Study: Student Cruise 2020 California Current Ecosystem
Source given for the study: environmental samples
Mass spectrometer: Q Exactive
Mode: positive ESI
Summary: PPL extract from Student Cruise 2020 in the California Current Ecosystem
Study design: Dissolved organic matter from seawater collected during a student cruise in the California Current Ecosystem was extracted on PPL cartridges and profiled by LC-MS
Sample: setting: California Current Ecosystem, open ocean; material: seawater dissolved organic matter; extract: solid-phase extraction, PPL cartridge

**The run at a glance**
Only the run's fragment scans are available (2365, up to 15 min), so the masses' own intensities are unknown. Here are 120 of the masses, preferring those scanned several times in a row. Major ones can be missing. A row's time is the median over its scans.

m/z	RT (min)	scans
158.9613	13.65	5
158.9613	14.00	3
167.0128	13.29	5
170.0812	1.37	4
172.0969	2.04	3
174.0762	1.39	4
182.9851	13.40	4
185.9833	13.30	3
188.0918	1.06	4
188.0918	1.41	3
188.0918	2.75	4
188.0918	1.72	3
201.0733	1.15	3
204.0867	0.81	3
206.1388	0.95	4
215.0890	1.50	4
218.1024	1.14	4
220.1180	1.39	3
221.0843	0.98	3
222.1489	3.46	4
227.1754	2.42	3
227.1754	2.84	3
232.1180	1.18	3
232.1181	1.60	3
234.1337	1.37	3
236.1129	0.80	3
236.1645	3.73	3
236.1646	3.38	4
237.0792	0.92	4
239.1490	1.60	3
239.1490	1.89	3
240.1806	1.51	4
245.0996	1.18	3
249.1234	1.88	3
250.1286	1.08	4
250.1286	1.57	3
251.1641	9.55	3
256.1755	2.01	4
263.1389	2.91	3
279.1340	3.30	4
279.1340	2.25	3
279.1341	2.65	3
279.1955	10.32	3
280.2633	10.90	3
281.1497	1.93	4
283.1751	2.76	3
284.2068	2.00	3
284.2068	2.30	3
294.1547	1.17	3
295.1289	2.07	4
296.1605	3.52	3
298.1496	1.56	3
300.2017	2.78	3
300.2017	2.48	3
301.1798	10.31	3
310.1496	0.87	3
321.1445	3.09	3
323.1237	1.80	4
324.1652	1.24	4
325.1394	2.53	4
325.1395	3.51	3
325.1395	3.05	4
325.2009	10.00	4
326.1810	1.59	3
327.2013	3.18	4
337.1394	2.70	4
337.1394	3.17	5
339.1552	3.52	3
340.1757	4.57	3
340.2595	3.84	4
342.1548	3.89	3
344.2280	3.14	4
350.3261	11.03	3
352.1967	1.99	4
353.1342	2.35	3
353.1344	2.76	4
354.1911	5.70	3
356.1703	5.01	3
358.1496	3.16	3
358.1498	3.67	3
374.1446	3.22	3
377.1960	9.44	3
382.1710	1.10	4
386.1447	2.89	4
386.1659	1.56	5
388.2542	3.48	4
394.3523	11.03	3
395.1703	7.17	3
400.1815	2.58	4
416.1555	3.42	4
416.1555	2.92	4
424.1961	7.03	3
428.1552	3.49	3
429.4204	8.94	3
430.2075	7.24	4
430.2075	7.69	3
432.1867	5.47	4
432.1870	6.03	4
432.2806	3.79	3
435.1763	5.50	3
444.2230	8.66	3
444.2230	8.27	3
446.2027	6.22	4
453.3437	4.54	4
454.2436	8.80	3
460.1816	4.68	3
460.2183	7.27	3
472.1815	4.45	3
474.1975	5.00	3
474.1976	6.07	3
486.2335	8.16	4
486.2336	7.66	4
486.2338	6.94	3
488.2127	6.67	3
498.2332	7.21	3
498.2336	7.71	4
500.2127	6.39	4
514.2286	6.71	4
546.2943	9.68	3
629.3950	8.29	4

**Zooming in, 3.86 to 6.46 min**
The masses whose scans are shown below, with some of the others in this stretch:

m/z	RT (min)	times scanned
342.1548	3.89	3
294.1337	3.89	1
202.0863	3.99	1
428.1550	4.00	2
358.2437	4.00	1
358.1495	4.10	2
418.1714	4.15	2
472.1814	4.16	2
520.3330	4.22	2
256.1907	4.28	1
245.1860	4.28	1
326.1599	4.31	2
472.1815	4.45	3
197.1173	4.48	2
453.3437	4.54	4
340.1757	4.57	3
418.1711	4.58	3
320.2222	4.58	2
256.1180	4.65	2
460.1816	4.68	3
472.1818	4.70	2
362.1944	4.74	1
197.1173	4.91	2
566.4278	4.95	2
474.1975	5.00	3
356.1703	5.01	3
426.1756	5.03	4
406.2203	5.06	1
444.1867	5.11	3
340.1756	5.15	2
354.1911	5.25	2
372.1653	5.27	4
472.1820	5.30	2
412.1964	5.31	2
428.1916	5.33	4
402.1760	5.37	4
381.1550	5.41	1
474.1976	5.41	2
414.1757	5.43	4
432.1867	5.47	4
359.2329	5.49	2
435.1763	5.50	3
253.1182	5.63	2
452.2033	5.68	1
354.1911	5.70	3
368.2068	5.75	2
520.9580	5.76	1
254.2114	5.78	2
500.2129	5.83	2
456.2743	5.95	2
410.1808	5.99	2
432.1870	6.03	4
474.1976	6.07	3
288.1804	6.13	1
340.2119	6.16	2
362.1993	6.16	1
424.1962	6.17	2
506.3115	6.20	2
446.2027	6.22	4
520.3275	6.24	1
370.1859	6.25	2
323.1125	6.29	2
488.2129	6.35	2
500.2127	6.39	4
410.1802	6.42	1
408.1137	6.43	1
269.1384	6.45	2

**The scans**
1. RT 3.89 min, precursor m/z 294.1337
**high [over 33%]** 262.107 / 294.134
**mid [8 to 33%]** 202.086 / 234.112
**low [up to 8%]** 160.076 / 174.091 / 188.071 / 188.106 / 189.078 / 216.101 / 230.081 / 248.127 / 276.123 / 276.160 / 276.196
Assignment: C15H20NO5+; most likely C15H19NO5 as [M+H]+. No structure assigned. Confidence 0.91.
Assigned peaks: m/z 294.134 C15H20NO5+ (precursor); m/z 276.123 C15H18NO4+ (H2O lost); m/z 262.107 C14H16NO4+ (CH4O lost); m/z 234.112 C13H16NO3+ (C2H4O2 lost); m/z 230.081 C13H12NO3+; m/z 202.086 C12H12NO2+ (C3H8O3 lost); m/z 188.071 C11H10NO2+; m/z 174.091 C11H12NO+; m/z 160.076 C10H10NO+

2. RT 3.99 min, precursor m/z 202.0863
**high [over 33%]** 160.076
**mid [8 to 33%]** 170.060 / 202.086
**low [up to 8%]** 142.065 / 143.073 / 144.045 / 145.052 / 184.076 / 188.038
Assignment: Composition C12H12NO2+; not identified further. Confidence 1.00. Class: Indoles and derivatives.
Assigned peaks: m/z 202.086 C12H12NO2+ (precursor); m/z 170.060 C11H8NO+ (CH4O lost); m/z 160.076 C10H10NO+ (C2H2O lost)

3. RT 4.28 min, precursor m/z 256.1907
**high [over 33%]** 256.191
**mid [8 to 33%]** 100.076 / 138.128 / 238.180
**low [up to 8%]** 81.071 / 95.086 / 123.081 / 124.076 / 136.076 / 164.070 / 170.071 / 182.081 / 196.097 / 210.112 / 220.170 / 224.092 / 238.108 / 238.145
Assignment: Composition C14H26NO3+; not identified further. Confidence 0.99.
Assigned peaks: m/z 256.191 C14H26NO3+ (precursor); m/z 238.180 C14H24NO2+ (H2O lost); m/z 220.170 C14H22NO+ (2 H2O lost); m/z 138.128 C9H16N+; m/z 136.076 C8H10NO+; m/z 124.076 C7H10NO+; m/z 123.081 C8H11O+; m/z 100.076 C5H10NO+; m/z 95.086 C7H11+; m/z 81.071 C6H9+

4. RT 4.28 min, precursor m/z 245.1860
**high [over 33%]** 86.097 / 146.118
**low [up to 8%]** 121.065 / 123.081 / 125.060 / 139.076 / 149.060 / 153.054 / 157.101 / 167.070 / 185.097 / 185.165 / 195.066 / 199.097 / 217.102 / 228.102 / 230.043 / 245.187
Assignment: C12H25N2O3+; most likely C12H24N2O3 as [M+H]+. No structure assigned. Confidence 0.92. Class: Carboxylic acids and derivatives.
Chance of each structure for C12H24N2O3 [M+H]+: COC(=O)C(CC(C)C)NC(=O)C(N)C(C)C: 0.12; something else: 0.88
Assigned peaks: m/z 245.187 C12H25N2O3+ (precursor); m/z 185.165 C10H21N2O+ (C2H4O2 lost); m/z 146.118 C7H16NO2+ (C5H9NO lost); m/z 121.065 C8H9O+; m/z 86.097 C5H12N+

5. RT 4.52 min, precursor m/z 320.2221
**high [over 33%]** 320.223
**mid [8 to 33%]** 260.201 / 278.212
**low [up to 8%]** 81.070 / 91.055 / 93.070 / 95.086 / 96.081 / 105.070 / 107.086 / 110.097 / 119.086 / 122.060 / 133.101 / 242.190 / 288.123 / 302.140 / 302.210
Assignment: C19H30NO3+; most likely C19H29NO3 as [M+H]+. No structure assigned. Confidence 0.83.
Assigned peaks: m/z 320.223 C19H30NO3+ (precursor); m/z 278.212 C17H28NO2+ (C2H2O lost); m/z 260.201 C17H26NO+ (C2H4O2 lost); m/z 242.190 C17H24N+ (C2H6O3 lost); m/z 133.101 C10H13+; m/z 122.060 C7H8NO+; m/z 119.086 C9H11+; m/z 110.097 C7H12N+; m/z 107.086 C8H11+; m/z 105.070 C8H9+; m/z 96.081 C6H10N+; m/z 95.086 C7H11+; m/z 93.070 C7H9+; m/z 91.055 C7H7+; m/z 81.070 C6H9+

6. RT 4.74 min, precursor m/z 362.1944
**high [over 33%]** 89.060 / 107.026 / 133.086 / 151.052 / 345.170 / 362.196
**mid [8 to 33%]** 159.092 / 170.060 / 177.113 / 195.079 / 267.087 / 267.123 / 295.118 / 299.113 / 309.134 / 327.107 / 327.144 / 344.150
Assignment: C14H33ClNO7+; most likely C14H29ClO7 as [M+NH4]+. No structure assigned. Confidence 0.90.
Chance of each structure for C14H29ClO7 [M+NH4]+: OCCOCCOCCOCCOCCOCCOCCCl: 0.43; something else: 0.57
Assigned peaks: m/z 362.196 C14H33ClNO7+ (precursor); m/z 195.079 C8H16ClO3+; m/z 177.113 C8H17O4+; m/z 151.052 C6H12ClO2+; m/z 133.086 C6H13O3+; m/z 107.026 C4H8ClO+; m/z 89.060 C4H9O2+

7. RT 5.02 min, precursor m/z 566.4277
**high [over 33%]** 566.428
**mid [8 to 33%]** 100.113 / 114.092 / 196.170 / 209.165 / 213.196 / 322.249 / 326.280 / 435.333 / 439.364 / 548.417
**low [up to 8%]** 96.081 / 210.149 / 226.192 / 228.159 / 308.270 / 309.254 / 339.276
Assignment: C30H56N5O5+; most likely C30H55N5O5 as [M+H]+. No structure assigned. Confidence 0.95. Class: Lactams.
Assigned peaks: m/z 566.428 C30H56N5O5+ (precursor); m/z 548.417 C30H54N5O4+ (H2O lost); m/z 339.276 C18H35N4O2+; m/z 309.254 C18H33N2O2+; m/z 308.270 C18H34N3O+; m/z 228.159 C12H22NO3+; m/z 226.192 C12H24N3O+; m/z 213.196 C12H25N2O+; m/z 210.149 C12H20NO2+; m/z 209.165 C12H21N2O+; m/z 196.170 C12H22NO+; m/z 114.092 C6H12NO+; m/z 100.113 C6H14N+; m/z 96.081 C6H10N+

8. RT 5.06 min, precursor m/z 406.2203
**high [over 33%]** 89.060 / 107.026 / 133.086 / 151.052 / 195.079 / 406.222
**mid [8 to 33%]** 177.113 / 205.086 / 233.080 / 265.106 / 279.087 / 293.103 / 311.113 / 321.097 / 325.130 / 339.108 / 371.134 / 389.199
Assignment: C16H37ClNO8+; most likely C16H33ClO8 as [M+NH4]+. No structure assigned. Confidence 0.97. Class: Organooxygen compounds.
Chance of each structure for C16H33ClO8 [M+NH4]+: OCCOCCOCCOCCOCCOCCOCCOCCCl: 0.47; something else: 0.53
Assigned peaks: m/z 406.222 C16H37ClNO8+ (precursor); m/z 195.079 C8H16ClO3+; m/z 177.113 C8H17O4+; m/z 151.052 C6H12ClO2+; m/z 133.086 C6H13O3+; m/z 107.026 C4H8ClO+; m/z 89.060 C4H9O2+

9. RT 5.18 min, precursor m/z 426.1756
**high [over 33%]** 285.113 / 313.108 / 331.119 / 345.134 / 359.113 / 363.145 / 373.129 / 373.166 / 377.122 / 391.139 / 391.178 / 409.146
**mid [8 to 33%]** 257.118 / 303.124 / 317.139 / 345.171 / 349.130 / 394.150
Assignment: C20H28NO9+; most likely C20H24O9 as [M+NH4]+. No structure assigned. Confidence 0.97.
Assigned peaks: m/z 391.139 C20H23O8+ (H2O + NH3 lost); m/z 373.129 C20H21O7+ (2 H2O + NH3 lost); m/z 363.145 C19H23O7+ (CH5NO2 lost); m/z 359.113 C19H19O7+; m/z 349.130 C18H21O7+ (C2H7NO2 lost); m/z 345.134 C19H21O6+; m/z 331.119 C18H19O6+; m/z 317.139 C18H21O5+; m/z 313.108 C18H17O5+; m/z 303.124 C17H19O5+; m/z 285.113 C17H17O4+; m/z 257.118 C16H17O3+

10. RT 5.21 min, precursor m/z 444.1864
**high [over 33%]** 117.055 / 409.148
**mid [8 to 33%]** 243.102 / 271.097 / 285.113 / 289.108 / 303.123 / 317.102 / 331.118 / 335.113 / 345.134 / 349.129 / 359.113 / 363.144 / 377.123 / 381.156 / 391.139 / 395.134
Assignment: C20H30NO10+; most likely C20H26O10 as [M+NH4]+. No structure assigned. Confidence 0.99.
Assigned peaks: m/z 395.134 C19H23O9+; m/z 381.156 C19H25O8+ (CH5NO2 lost); m/z 363.144 C19H23O7+; m/z 359.113 C19H19O7+; m/z 349.129 C18H21O7+; m/z 345.134 C19H21O6+; m/z 335.113 C17H19O7+; m/z 331.118 C18H19O6+; m/z 317.102 C17H17O6+; m/z 303.123 C17H19O5+; m/z 285.113 C17H17O4+; m/z 243.102 C15H15O3+; m/z 117.055 C5H9O3+

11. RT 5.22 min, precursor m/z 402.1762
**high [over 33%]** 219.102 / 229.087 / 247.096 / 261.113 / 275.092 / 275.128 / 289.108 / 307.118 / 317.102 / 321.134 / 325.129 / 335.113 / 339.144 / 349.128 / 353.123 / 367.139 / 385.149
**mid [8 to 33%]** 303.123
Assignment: C18H28NO9+; most likely C18H24O9 as [M+NH4]+. No structure assigned. Confidence 0.98.
Assigned peaks: m/z 367.139 C18H23O8+ (H2O + NH3 lost); m/z 353.123 C17H21O8+; m/z 339.144 C17H23O7+ (CH5NO2 lost); m/z 335.113 C17H19O7+; m/z 325.129 C16H21O7+ (C2H7NO2 lost); m/z 321.134 C17H21O6+; m/z 317.102 C17H17O6+; m/z 307.118 C16H19O6+; m/z 303.123 C17H19O5+; m/z 289.108 C16H17O5+; m/z 275.128 C16H19O4+; m/z 275.092 C15H15O5+; m/z 261.113 C15H17O4+; m/z 219.102 C13H15O3+

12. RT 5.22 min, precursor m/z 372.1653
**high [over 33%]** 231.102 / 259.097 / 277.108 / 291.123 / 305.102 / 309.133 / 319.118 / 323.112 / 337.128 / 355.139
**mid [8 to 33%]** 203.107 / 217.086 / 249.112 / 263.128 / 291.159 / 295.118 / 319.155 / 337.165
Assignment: C17H26NO8+; most likely C17H22O8 as [M+NH4]+. No structure assigned. Confidence 0.98.
Assigned peaks: m/z 355.139 C17H23O8+ (NH3 lost); m/z 337.128 C17H21O7+ (H2O + NH3 lost); m/z 305.102 C16H17O6+; m/z 295.118 C15H19O6+ (C2H7NO2 lost); m/z 291.123 C16H19O5+; m/z 277.108 C15H17O5+; m/z 263.128 C15H19O4+; m/z 259.097 C15H15O4+; m/z 249.112 C14H17O4+; m/z 231.102 C14H15O3+; m/z 203.107 C13H15O2+

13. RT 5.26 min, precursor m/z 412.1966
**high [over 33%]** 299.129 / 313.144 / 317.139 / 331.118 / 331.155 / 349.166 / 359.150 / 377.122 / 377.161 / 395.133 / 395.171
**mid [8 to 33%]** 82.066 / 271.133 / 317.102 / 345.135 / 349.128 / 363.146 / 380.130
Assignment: Composition C20H30NO8+; not identified further. Confidence 1.00.
Assigned peaks: m/z 395.171 C20H27O8+ (NH3 lost); m/z 377.161 C20H25O7+ (H2O + NH3 lost); m/z 363.146 C19H23O7+; m/z 359.150 C20H23O6+ (2 H2O + NH3 lost); m/z 349.166 C19H25O6+ (CH5NO2 lost); m/z 349.128 C18H21O7+; m/z 345.135 C19H21O6+; m/z 331.155 C19H23O5+; m/z 331.118 C18H19O6+; m/z 317.139 C18H21O5+; m/z 317.102 C17H17O6+; m/z 313.144 C19H21O4+; m/z 299.129 C18H19O4+; m/z 271.133 C17H19O3+

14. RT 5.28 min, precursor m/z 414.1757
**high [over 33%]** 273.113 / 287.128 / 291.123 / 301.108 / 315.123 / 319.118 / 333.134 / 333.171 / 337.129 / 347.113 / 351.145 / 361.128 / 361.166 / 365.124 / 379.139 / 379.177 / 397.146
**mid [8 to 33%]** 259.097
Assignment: C19H28NO9+; most likely C19H24O9 as [M+NH4]+. No structure assigned. Confidence 0.95.
Assigned peaks: m/z 379.139 C19H23O8+ (H2O + NH3 lost); m/z 365.124 C18H21O8+; m/z 351.145 C18H23O7+ (CH5NO2 lost); m/z 347.113 C18H19O7+; m/z 337.129 C17H21O7+ (C2H7NO2 lost); m/z 333.134 C18H21O6+; m/z 319.118 C17H19O6+; m/z 315.123 C18H19O5+; m/z 301.108 C17H17O5+; m/z 291.123 C16H19O5+; m/z 287.128 C17H19O4+; m/z 273.113 C16H17O4+

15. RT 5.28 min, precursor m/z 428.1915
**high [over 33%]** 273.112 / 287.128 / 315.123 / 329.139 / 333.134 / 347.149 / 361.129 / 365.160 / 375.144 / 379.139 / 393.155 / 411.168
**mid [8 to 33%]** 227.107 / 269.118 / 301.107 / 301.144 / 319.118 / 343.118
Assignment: C20H30NO9+; most likely C20H26O9 as [M+NH4]+. No structure assigned. Confidence 0.98.
Assigned peaks: m/z 393.155 C20H25O8+ (H2O + NH3 lost); m/z 379.139 C19H23O8+; m/z 365.160 C19H25O7+ (CH5NO2 lost); m/z 361.129 C19H21O7+; m/z 347.149 C19H23O6+; m/z 333.134 C18H21O6+; m/z 329.139 C19H21O5+; m/z 319.118 C17H19O6+; m/z 315.123 C18H19O5+; m/z 301.144 C18H21O4+; m/z 301.107 C17H17O5+; m/z 287.128 C17H19O4+; m/z 269.118 C17H17O3+; m/z 227.107 C15H15O2+

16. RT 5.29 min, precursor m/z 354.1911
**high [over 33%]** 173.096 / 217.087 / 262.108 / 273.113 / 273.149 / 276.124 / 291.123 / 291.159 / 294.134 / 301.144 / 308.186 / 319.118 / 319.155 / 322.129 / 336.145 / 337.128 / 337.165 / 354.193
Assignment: Composition C18H28NO6+; not identified further. Confidence 1.00.
Assigned peaks: m/z 354.193 C18H28NO6+ (precursor); m/z 337.165 C18H25O6+ (NH3 lost); m/z 319.155 C18H23O5+ (H2O + NH3 lost); m/z 308.186 C17H26NO4+ (CH2O2 lost); m/z 301.144 C18H21O4+ (2 H2O + NH3 lost); m/z 294.134 C15H20NO5+ (C3H8O lost); m/z 291.159 C17H23O4+ (CH5NO2 lost); m/z 291.123 C16H19O5+; m/z 276.124 C15H18NO4+; m/z 273.149 C17H21O3+; m/z 273.113 C16H17O4+; m/z 173.096 C12H13O+

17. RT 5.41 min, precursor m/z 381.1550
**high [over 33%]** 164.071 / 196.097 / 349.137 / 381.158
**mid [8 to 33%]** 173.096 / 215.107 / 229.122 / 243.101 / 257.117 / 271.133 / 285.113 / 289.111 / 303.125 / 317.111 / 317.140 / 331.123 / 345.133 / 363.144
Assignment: C19H25O8+; most likely C19H24O8 as [M+H]+. No structure assigned.

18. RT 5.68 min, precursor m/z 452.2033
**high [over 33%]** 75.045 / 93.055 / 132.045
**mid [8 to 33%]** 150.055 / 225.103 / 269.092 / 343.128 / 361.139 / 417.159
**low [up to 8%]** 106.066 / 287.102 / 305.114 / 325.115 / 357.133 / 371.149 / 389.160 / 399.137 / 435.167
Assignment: C21H30N3O8+; most likely C21H26N2O8 as [M+NH4]+. No structure assigned. Confidence 0.91.
Chance of each structure for C21H26N2O8 [M+NH4]+: O=C(Nc1ccc(Cc2ccc(NC(=O)OCC(O)CO)cc2)cc1)OCC(O)CO (in silico): 0.21; O=C(Nc1ccc(Cc2ccc(NC(=O)OC(CO)CO)cc2)cc1)OC(CO)CO: 0.06; something else: 0.73
Assigned peaks: m/z 343.128 C15H21NO8+•; m/z 305.114 C15H17N2O5+; m/z 225.103 C14H13N2O+; m/z 150.055 C8H8NO2+; m/z 132.045 C8H6NO+; m/z 106.066 C7H8N+; m/z 93.055 C3H9O3+; m/z 75.045 C3H7O2+

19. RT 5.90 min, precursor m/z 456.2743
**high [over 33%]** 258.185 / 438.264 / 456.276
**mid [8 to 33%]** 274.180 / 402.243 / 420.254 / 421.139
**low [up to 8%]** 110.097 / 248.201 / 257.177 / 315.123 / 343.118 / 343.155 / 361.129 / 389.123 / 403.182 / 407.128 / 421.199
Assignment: Composition C27H38NO5+; not identified further. Confidence 0.93.
Assigned peaks: m/z 456.276 C27H38NO5+ (precursor); m/z 438.264 C27H36NO4+ (H2O lost); m/z 420.254 C27H34NO3+ (2 H2O lost); m/z 402.243 C27H32NO2+ (3 H2O lost); m/z 343.155 C20H23O5+; m/z 315.123 C18H19O5+; m/z 274.180 C17H24NO2+; m/z 258.185 C17H24NO+; m/z 248.201 C16H26NO+; m/z 110.097 C7H12N+

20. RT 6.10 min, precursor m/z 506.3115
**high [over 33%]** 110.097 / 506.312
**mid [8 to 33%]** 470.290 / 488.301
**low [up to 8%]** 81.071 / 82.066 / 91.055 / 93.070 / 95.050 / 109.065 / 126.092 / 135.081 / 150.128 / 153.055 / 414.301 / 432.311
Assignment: Tentative composition C28H44NO7+. Confidence 0.86.
Assigned peaks: m/z 506.312 C28H44NO7+ (precursor); m/z 488.301 C28H42NO6+ (H2O lost); m/z 470.290 C28H40NO5+ (2 H2O lost); m/z 150.128 C10H16N+; m/z 110.097 C7H12N+; m/z 93.070 C7H9+

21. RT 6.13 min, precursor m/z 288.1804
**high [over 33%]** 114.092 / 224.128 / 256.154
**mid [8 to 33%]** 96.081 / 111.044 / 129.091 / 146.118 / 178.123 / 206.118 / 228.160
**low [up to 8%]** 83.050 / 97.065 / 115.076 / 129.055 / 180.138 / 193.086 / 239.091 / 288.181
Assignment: C14H26NO5+; most likely C14H25NO5 as [M+H]+. No structure assigned. Confidence 1.00. Class: Fatty Acyls.
Chance of each structure for C14H25NO5 [M+H]+: COC(=O)CCCCCNC(=O)CCCCCC(=O)O (in silico): 0.10; COC(=O)CCCCCNC(=O)CCCCC(=O)OC (in silico): 0.05; something else: 0.85
Assigned peaks: m/z 288.181 C14H26NO5+ (precursor); m/z 256.154 C13H22NO4+ (CH4O lost); m/z 228.160 C12H22NO3+ (C2H4O2 lost); m/z 224.128 C12H18NO3+; m/z 206.118 C12H16NO2+; m/z 180.138 C11H18NO+; m/z 178.123 C11H16NO+; m/z 146.118 C7H16NO2+; m/z 129.091 C7H13O2+; m/z 129.055 C6H9O3+; m/z 115.076 C6H11O2+; m/z 114.092 C6H12NO+; m/z 111.044 C6H7O2+; m/z 96.081 C6H10N+

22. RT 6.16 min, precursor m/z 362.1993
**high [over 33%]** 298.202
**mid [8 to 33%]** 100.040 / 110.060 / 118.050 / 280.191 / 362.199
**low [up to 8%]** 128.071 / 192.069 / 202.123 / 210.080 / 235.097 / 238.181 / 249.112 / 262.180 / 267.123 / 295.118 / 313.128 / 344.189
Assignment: C17H32NO5S+ fits the precursor's mass; [M+H]+ of C17H31NO5S. Structure not assigned.
Assigned peaks: m/z 362.199 C17H32NO5S+ (precursor); m/z 298.202 C16H28NO4+ (CH4OS lost); m/z 280.191 C16H26NO3+; m/z 210.080 C7H16NO4S+; m/z 192.069 C7H14NO3S+; m/z 128.071 C6H10NO2+; m/z 118.050 C4H8NO3+; m/z 110.060 C6H8NO+; m/z 100.040 C4H6NO2+

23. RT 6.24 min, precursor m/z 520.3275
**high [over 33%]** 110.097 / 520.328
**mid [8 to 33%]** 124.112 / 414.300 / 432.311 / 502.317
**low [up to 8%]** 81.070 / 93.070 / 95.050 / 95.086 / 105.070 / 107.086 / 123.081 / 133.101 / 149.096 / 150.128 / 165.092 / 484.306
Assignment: Composition C29H46NO7+; not identified further. Confidence 0.98.
Assigned peaks: m/z 520.328 C29H46NO7+ (precursor); m/z 502.317 C29H44NO6+ (H2O lost); m/z 484.306 C29H42NO5+ (2 H2O lost); m/z 432.311 C26H42NO4+ (C3H4O3 lost); m/z 165.092 C10H13O2+; m/z 150.128 C10H16N+; m/z 149.096 C10H13O+; m/z 133.101 C10H13+; m/z 124.112 C8H14N+; m/z 123.081 C8H11O+; m/z 110.097 C7H12N+; m/z 107.086 C8H11+; m/z 105.070 C8H9+; m/z 95.086 C7H11+; m/z 95.050 C6H7O+; m/z 93.070 C7H9+; m/z 81.070 C6H9+

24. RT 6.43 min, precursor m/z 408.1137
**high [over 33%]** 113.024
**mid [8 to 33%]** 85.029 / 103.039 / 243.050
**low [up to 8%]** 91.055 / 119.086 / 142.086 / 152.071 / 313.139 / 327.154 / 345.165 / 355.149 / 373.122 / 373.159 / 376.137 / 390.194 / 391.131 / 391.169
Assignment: C15H22NO12+; most likely C15H18O12 as [M+NH4]+. No structure assigned. Confidence 0.94.
Assigned peaks: m/z 243.050 C10H11O7+; m/z 113.024 C5H5O3+; m/z 103.039 C4H7O3+; m/z 85.029 C4H5O2+

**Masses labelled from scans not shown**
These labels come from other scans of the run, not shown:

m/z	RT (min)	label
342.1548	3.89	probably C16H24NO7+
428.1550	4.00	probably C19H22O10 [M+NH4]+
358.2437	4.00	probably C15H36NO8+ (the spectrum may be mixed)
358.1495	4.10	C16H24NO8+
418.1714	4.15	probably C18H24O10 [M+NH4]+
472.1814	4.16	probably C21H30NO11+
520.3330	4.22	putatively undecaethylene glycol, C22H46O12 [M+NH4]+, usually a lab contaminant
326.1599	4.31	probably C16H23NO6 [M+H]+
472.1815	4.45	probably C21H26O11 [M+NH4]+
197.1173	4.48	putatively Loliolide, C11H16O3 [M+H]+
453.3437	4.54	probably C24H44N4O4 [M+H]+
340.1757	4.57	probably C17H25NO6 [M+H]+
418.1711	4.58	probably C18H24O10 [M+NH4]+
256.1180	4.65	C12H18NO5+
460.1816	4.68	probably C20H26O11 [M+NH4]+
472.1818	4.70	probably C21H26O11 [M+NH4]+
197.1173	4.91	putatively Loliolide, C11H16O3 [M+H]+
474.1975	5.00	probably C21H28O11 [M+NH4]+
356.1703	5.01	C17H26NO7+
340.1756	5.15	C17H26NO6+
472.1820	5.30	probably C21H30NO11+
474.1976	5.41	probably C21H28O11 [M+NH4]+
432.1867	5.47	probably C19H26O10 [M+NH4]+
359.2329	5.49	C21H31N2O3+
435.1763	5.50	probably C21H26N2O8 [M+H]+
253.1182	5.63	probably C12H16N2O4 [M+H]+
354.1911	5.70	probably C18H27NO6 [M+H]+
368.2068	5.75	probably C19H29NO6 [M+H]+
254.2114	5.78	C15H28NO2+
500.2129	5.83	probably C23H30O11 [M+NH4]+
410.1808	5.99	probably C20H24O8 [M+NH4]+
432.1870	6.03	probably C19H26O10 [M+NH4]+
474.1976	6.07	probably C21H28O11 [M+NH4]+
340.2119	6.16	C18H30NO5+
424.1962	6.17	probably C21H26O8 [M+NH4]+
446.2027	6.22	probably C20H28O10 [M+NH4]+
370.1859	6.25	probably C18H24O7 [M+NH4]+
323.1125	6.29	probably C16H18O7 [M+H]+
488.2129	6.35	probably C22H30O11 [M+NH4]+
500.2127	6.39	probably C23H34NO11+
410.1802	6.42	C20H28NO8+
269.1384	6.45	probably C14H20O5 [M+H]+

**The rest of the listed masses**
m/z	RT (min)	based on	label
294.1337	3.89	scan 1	probably C15H19NO5 [M+H]+
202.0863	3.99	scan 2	C12H12NO2+
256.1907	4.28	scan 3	C14H26NO3+
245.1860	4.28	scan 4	probably C12H24N2O3 [M+H]+
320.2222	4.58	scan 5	probably C19H29NO3 [M+H]+
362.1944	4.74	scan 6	probably C14H29ClO7 [M+NH4]+
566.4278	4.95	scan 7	probably C30H55N5O5 [M+H]+
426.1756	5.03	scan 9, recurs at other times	probably C20H24O9 [M+NH4]+ (perhaps background, or a peak's tail)
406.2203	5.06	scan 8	probably C16H33ClO8 [M+NH4]+
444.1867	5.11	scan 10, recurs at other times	probably C20H26O10 [M+NH4]+ (perhaps background, or a peak's tail)
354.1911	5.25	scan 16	C18H28NO6+
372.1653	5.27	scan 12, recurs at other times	probably C17H22O8 [M+NH4]+ (perhaps background, or a peak's tail)
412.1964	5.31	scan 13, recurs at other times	C20H30NO8+ (perhaps background, or a peak's tail)
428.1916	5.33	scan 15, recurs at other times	probably C20H26O9 [M+NH4]+ (perhaps background, or a peak's tail)
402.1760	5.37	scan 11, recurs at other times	probably C18H24O9 [M+NH4]+ (perhaps background, or a peak's tail)
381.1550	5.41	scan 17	probably C19H24O8 [M+H]+
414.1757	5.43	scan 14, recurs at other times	probably C19H24O9 [M+NH4]+ (perhaps background, or a peak's tail)
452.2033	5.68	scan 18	probably C21H26N2O8 [M+NH4]+
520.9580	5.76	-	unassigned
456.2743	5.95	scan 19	C27H38NO5+
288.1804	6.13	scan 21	probably C14H25NO5 [M+H]+
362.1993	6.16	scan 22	probably C17H31NO5S [M+H]+
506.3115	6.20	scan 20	tentatively C28H44NO7+
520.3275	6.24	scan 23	C29H46NO7+
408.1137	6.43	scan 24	probably C15H18O12 [M+NH4]+